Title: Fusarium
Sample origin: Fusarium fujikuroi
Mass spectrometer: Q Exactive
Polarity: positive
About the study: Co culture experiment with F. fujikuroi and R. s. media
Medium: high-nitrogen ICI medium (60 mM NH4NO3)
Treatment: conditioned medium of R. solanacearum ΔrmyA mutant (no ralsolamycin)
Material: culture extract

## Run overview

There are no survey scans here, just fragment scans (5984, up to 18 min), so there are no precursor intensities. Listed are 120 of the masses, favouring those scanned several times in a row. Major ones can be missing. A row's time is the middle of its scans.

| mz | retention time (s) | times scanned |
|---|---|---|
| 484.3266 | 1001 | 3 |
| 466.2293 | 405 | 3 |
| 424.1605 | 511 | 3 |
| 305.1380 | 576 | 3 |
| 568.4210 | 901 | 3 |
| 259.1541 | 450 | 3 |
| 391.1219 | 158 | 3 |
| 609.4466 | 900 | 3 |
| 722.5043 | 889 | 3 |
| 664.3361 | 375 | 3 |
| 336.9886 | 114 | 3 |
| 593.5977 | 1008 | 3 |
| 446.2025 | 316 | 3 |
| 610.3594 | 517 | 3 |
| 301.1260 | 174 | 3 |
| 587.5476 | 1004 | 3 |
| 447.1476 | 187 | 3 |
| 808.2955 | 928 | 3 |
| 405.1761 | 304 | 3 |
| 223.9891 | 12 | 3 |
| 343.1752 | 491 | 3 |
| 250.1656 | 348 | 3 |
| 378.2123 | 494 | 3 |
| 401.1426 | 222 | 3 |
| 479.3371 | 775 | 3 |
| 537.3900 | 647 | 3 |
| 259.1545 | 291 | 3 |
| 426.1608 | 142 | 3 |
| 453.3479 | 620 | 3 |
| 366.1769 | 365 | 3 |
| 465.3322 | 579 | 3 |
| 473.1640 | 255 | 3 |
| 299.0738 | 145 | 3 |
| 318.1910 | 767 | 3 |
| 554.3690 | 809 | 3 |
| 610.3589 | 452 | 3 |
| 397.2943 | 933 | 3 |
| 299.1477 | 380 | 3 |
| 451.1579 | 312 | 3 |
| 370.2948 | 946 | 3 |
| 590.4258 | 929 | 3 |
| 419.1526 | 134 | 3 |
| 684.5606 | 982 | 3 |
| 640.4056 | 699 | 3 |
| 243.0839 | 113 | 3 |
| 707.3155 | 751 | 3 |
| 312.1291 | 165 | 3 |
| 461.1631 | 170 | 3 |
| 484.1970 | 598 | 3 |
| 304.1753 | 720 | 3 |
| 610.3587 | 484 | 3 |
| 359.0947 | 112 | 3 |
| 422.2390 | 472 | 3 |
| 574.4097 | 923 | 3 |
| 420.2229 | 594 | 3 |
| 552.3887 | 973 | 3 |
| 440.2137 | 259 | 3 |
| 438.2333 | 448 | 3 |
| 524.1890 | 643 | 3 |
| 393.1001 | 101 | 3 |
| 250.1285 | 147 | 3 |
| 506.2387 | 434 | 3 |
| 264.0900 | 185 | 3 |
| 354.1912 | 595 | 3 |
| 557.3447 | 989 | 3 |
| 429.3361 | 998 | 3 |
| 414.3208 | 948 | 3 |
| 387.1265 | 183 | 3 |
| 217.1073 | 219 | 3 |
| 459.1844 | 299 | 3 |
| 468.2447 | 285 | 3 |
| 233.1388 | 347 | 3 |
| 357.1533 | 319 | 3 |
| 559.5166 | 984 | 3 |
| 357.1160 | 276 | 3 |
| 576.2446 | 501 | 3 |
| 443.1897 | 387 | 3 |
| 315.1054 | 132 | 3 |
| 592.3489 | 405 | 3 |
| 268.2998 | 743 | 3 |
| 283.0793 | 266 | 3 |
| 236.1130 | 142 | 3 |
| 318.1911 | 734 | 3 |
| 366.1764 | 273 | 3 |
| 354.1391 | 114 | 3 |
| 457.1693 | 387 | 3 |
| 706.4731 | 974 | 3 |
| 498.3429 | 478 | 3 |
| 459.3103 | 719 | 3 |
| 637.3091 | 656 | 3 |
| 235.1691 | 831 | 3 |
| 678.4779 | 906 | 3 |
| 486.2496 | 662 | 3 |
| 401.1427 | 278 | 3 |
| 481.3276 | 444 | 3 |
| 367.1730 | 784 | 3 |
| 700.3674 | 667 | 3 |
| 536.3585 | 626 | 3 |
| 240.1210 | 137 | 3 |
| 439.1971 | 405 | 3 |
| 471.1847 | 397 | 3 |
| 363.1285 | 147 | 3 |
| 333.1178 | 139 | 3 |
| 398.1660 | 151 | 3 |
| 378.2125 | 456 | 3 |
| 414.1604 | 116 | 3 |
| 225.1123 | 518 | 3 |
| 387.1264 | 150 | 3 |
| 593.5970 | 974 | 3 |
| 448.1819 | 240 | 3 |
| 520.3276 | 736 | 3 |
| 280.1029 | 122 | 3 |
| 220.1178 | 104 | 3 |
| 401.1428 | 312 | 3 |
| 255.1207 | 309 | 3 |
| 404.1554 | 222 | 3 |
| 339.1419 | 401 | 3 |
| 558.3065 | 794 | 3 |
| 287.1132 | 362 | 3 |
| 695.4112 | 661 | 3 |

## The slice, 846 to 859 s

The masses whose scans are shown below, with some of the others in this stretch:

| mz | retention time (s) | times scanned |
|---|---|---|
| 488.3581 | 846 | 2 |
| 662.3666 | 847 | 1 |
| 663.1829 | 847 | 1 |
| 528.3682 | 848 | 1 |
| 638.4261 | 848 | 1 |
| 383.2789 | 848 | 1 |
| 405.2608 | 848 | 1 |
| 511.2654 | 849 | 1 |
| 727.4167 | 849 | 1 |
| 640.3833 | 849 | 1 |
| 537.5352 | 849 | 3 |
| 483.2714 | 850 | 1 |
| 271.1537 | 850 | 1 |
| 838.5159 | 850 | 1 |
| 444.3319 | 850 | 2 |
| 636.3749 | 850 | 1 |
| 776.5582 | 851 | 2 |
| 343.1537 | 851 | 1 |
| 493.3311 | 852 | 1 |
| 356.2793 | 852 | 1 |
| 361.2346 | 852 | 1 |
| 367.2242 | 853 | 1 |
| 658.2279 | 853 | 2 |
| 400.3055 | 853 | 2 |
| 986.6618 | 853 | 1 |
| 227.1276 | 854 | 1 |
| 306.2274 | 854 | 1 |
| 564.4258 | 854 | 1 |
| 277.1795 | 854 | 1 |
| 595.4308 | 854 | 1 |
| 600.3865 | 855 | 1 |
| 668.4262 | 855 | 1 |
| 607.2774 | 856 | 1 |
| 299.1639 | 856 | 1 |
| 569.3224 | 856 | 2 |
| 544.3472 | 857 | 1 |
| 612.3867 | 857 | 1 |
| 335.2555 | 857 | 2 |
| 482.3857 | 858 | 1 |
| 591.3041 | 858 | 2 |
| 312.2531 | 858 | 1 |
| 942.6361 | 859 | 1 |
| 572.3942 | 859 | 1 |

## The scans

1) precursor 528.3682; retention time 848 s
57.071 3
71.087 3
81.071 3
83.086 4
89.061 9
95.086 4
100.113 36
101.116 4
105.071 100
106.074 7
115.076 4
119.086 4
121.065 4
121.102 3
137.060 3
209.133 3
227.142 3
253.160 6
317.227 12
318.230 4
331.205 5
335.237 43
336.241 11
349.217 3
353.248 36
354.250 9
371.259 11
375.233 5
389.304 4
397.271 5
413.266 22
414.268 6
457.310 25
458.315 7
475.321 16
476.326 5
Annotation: Composition C32H50NO5+; not identified further. Class: Steroids and steroid derivatives.

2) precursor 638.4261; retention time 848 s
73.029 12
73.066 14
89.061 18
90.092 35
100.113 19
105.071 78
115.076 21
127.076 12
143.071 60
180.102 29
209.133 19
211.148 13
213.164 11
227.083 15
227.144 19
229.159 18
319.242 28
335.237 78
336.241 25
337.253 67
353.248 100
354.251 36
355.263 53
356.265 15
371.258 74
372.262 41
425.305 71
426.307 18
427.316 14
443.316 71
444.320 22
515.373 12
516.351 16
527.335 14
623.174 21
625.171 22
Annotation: Low-mass fragments fit 105.071 C8H9+, 100.113 C6H14N+, 90.092 C4H12NO+, 89.061 C4H9O2+, 73.066 C4H9O+.

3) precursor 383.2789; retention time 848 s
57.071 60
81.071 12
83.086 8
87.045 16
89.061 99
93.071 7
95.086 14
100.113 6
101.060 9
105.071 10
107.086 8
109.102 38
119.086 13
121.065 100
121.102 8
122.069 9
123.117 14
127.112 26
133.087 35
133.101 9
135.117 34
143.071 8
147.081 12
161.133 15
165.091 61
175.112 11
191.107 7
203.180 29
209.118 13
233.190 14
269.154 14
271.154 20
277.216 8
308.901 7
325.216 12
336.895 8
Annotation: C22H39O5+; most likely C22H38O5 as [M+H]+. No structure assigned.

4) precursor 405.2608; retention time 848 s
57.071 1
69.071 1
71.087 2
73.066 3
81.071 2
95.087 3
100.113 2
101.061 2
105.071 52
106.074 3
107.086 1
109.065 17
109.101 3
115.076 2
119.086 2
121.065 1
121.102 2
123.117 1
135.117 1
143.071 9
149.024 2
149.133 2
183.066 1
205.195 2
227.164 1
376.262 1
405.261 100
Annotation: Elutes with scan 3, and together they fit one molecule, C22H38O5, as [M+H]+ there and [M+Na]+ here. That would make the ion C22H38NaO5+.

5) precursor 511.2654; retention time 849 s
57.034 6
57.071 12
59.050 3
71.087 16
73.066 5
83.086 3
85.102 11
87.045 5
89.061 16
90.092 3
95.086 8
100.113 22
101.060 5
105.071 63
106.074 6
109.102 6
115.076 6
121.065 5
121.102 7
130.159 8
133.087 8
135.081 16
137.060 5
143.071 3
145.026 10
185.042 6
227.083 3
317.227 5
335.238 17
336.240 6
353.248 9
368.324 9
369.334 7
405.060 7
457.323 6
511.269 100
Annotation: Low-mass fragments fit 105.071 C8H9+, 100.113 C6H14N+, 89.061 C4H9O2+, 71.087 C5H11+, 57.071 C4H9+.

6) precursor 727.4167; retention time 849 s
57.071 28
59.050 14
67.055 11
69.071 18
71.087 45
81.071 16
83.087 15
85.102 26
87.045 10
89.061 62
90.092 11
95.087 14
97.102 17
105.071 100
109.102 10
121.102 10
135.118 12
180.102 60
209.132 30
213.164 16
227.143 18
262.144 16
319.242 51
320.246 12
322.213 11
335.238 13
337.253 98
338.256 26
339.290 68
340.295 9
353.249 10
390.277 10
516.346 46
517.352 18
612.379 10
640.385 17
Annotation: Low-mass fragments fit 105.071 C8H9+, 89.061 C4H9O2+, 85.102 C6H13+, 71.087 C5H11+, 57.071 C4H9+.

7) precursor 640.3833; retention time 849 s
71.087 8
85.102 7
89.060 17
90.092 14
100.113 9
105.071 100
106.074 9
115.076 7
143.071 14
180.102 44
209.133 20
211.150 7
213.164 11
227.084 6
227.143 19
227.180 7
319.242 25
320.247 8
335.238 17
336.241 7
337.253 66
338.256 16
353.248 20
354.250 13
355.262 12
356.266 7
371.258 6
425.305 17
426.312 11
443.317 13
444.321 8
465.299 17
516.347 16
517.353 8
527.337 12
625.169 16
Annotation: Best ion formula, uncertain: C37H54NO8+.

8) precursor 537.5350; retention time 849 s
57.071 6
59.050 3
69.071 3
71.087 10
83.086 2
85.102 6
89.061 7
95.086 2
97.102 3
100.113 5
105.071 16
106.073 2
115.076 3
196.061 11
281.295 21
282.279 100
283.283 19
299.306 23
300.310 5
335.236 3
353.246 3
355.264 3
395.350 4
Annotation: [M+H]+ of C34H68N2O2; a weak lead is N-[2-(hexadecanoylamino)ethyl]hexadecanamide, CCCCCCCCCCCCCCCC(=O)NCCNC(=O)CCCCCCCCCCCCCCC or something close to it. Class: Fatty Acyls.

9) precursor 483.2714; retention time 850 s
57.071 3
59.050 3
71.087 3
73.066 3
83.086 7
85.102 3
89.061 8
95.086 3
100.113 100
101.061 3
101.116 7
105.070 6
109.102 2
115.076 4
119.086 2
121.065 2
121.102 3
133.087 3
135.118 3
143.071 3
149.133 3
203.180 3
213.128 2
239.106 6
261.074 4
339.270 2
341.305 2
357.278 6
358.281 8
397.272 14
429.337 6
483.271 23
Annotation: Losses from the precursor: C3H2O3 to 397.272. Low-mass fragments fit 105.070 C8H9+, 100.113 C6H14N+, 89.061 C4H9O2+, 83.086 C6H11+. Candidate ion formulas, none certain: C24H39N2O8+, score 0.08.

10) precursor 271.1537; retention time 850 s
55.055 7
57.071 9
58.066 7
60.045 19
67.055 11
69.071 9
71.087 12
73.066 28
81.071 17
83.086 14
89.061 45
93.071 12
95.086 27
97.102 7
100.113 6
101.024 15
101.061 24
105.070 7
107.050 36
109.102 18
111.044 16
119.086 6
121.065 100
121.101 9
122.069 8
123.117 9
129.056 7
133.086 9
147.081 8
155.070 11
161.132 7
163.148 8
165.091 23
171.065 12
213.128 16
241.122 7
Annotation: C14H23O5+; most likely C14H22O5 as [M+H]+. No structure assigned.

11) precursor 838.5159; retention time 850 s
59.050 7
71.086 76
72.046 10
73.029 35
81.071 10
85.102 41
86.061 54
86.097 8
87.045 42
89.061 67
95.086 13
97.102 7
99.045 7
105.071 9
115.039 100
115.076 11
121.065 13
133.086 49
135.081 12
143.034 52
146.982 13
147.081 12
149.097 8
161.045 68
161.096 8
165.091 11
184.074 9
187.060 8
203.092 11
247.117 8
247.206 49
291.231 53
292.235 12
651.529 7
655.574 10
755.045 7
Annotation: Low-mass fragments fit 115.039 C5H7O3+, 89.061 C4H9O2+, 87.045 C4H7O2+, 86.061 C4H8NO+, 71.086 C5H11+.

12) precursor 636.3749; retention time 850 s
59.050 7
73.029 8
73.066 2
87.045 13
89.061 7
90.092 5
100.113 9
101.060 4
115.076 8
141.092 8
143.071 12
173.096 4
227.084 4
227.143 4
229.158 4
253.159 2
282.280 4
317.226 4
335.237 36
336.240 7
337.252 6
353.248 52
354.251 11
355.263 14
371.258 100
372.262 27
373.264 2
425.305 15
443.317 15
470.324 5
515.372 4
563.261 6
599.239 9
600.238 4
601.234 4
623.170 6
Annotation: Low-mass fragments fit 100.113 C6H14N+, 89.061 C4H9O2+, 87.045 C4H7O2+, 73.029 C3H5O2+, 59.050 C3H7O+. Candidate ion formulas, none certain: C34H54NO10+, score 0.29.

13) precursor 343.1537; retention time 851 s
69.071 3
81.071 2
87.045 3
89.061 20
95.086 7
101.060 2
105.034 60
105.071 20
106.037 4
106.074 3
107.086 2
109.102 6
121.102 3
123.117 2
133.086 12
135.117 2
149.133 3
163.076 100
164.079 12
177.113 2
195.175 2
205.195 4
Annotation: [M+H]+ of C20H22O5; probably Di(propylene glycol) dibenzoate, CC(COCC(C)OC(=O)c1ccccc1)OC(=O)c1ccccc1 or a near isomer.
Ranked candidates for C20H22O5 [M+H]+:
  0.32 Di(propylene glycol) dibenzoate, CC(COCC(C)OC(=O)c1ccccc1)OC(=O)c1ccccc1
  0.13 3-(3-benzoyloxypropoxy)propyl benzoate, O=C(OCCCOCCCOC(=O)c1ccccc1)c1ccccc1
  0.13 2-(2-benzoyloxypropoxy)propyl benzoate, CC(COC(=O)c1ccccc1)OCC(C)OC(=O)c1ccccc1
  0.42 other

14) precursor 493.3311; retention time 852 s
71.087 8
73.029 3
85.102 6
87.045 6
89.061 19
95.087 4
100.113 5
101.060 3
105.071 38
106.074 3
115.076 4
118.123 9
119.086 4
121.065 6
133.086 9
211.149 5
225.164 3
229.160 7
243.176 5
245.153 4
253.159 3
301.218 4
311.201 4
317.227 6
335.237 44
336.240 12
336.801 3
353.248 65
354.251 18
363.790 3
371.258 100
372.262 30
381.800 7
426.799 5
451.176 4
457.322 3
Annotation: Best ion formula, uncertain: C32H45O4+.

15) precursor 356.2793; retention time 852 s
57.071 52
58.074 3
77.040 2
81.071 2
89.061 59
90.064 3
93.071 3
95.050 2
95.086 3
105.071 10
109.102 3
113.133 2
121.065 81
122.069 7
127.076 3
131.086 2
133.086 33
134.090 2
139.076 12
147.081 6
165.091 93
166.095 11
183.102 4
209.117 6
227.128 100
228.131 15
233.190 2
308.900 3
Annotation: [M+NH4]+ of C20H34O4, probably CC(C)(C)CC(C)(C)c1ccc(OCCOCCOCCO)cc1. Class: Benzene and substituted derivatives.
Ranked candidates for C20H34O4 [M+NH4]+:
  0.71 CC(C)(C)CC(C)(C)c1ccc(OCCOCCOCCO)cc1
  0.29 other

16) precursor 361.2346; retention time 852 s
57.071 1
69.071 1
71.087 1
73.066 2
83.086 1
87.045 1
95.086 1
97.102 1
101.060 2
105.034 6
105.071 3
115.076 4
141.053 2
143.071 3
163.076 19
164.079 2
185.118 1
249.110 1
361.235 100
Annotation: Comes out with scan 15, and the two masses fit one molecule, C20H34O4, as [M+NH4]+ there and [M+Na]+ here. Tentatively CC(C)(C)CC(C)(C)c1ccc(OCCOCCOCCO)cc1 (C20H34O4, [M+Na]+). This ion alone may not settle the call.

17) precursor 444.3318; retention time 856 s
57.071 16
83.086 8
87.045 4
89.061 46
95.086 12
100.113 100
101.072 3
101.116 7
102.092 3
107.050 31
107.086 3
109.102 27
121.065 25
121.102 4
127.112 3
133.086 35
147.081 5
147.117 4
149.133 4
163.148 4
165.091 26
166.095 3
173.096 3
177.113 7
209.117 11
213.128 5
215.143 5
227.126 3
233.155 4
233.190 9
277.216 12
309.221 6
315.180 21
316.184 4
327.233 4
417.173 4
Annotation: Best ion formula, uncertain: C24H46NO6+.

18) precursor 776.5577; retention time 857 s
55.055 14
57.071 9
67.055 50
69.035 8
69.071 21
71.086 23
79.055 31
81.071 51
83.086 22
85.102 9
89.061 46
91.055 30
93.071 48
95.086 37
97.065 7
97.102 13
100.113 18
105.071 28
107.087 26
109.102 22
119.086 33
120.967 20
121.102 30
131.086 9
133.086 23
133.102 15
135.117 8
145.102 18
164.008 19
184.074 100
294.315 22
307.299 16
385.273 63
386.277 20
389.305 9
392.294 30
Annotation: Composition C45H79NO7P+; not identified further. Class: Glycerophospholipids.

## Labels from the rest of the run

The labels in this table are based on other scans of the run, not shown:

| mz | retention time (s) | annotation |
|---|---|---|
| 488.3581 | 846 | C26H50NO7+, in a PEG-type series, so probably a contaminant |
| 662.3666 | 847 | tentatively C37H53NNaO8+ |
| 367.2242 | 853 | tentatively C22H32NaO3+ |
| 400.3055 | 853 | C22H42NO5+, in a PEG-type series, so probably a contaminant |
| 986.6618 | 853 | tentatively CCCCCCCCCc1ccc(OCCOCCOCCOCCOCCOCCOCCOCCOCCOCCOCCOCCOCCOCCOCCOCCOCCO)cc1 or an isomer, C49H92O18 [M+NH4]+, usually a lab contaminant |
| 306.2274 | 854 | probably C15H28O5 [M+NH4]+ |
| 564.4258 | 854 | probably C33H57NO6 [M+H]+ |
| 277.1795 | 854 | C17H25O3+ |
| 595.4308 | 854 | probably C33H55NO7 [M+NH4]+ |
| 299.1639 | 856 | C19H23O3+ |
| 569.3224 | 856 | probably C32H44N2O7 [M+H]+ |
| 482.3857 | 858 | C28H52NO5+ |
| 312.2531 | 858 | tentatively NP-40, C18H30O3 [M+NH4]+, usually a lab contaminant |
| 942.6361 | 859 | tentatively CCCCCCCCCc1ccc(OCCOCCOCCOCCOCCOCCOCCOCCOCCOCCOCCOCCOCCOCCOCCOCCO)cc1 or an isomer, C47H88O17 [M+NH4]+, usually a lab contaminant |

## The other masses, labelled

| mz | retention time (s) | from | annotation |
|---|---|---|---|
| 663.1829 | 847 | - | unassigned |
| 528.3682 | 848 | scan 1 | C32H50NO5+ |
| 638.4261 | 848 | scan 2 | unassigned |
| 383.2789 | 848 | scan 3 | probably C22H38O5 [M+H]+ |
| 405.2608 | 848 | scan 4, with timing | probably [M+Na]+ of the molecule that gives 383.2789 (C22H38O5) |
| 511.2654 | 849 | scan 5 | unassigned |
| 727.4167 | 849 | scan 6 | unassigned |
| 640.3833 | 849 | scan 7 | tentatively C37H54NO8+ |
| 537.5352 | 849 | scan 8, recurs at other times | tentatively N-[2-(hexadecanoylamino)ethyl]hexadecanamide or an isomer, C34H68N2O2 [M+H]+, usually a lab contaminant (perhaps background, or a peak's tail) |
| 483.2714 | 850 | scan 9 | unassigned |
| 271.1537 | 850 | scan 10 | probably C14H22O5 [M+H]+ |
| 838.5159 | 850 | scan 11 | unassigned |
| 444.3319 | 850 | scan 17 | tentatively C24H46NO6+, in a PEG-type series, so probably a contaminant |
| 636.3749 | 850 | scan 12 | unassigned |
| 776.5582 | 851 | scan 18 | C45H79NO7P+ |
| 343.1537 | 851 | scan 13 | likely Di(propylene glycol) dibenzoate or an isomer, C20H22O5 [M+H]+, usually a lab contaminant |
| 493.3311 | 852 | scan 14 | tentatively C32H45O4+ |
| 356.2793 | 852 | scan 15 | likely CC(C)(C)CC(C)(C)c1ccc(OCCOCCOCCO)cc1, C20H34O4 [M+NH4]+, usually a lab contaminant |
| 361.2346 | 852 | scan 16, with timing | probably [M+Na]+ of the molecule that gives 356.2793 (likely CC(C)(C)CC(C)(C)c1ccc(OCCOCCOCCO)cc1), usually a lab contaminant |
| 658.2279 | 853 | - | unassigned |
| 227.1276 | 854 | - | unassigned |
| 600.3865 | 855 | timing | probably [M+Na]+ of the molecule that gives 595.4308 (C33H55NO7) |
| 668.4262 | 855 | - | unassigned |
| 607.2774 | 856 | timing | probably [M+K]+ of the molecule that gives 569.3224 (C32H44N2O7) |
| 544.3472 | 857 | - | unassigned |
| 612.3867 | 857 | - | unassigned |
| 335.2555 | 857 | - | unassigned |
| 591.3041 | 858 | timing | probably [M+Na]+ of the molecule that gives 569.3224 (C32H44N2O7) |
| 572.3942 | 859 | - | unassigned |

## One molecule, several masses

- At 848 s, 2 masses probably come from one molecule, C22H38O5: 383.2789 [M+H]+ and 405.2608 [M+Na]+.
- At 852 s, 2 masses probably come from one molecule, likely CC(C)(C)CC(C)(C)c1ccc(OCCOCCOCCO)cc1 (C20H34O4), usually a lab contaminant: 356.2793 [M+NH4]+ and 361.2346 [M+Na]+.
- At 854 s, 2 masses probably come from one molecule, C33H55NO7: 595.4308 [M+NH4]+ and 600.3865 [M+Na]+.
- At 856 s, 3 masses probably come from one molecule, C32H44N2O7: 569.3224 [M+H]+, 591.3041 [M+Na]+ and 607.2774 [M+K]+.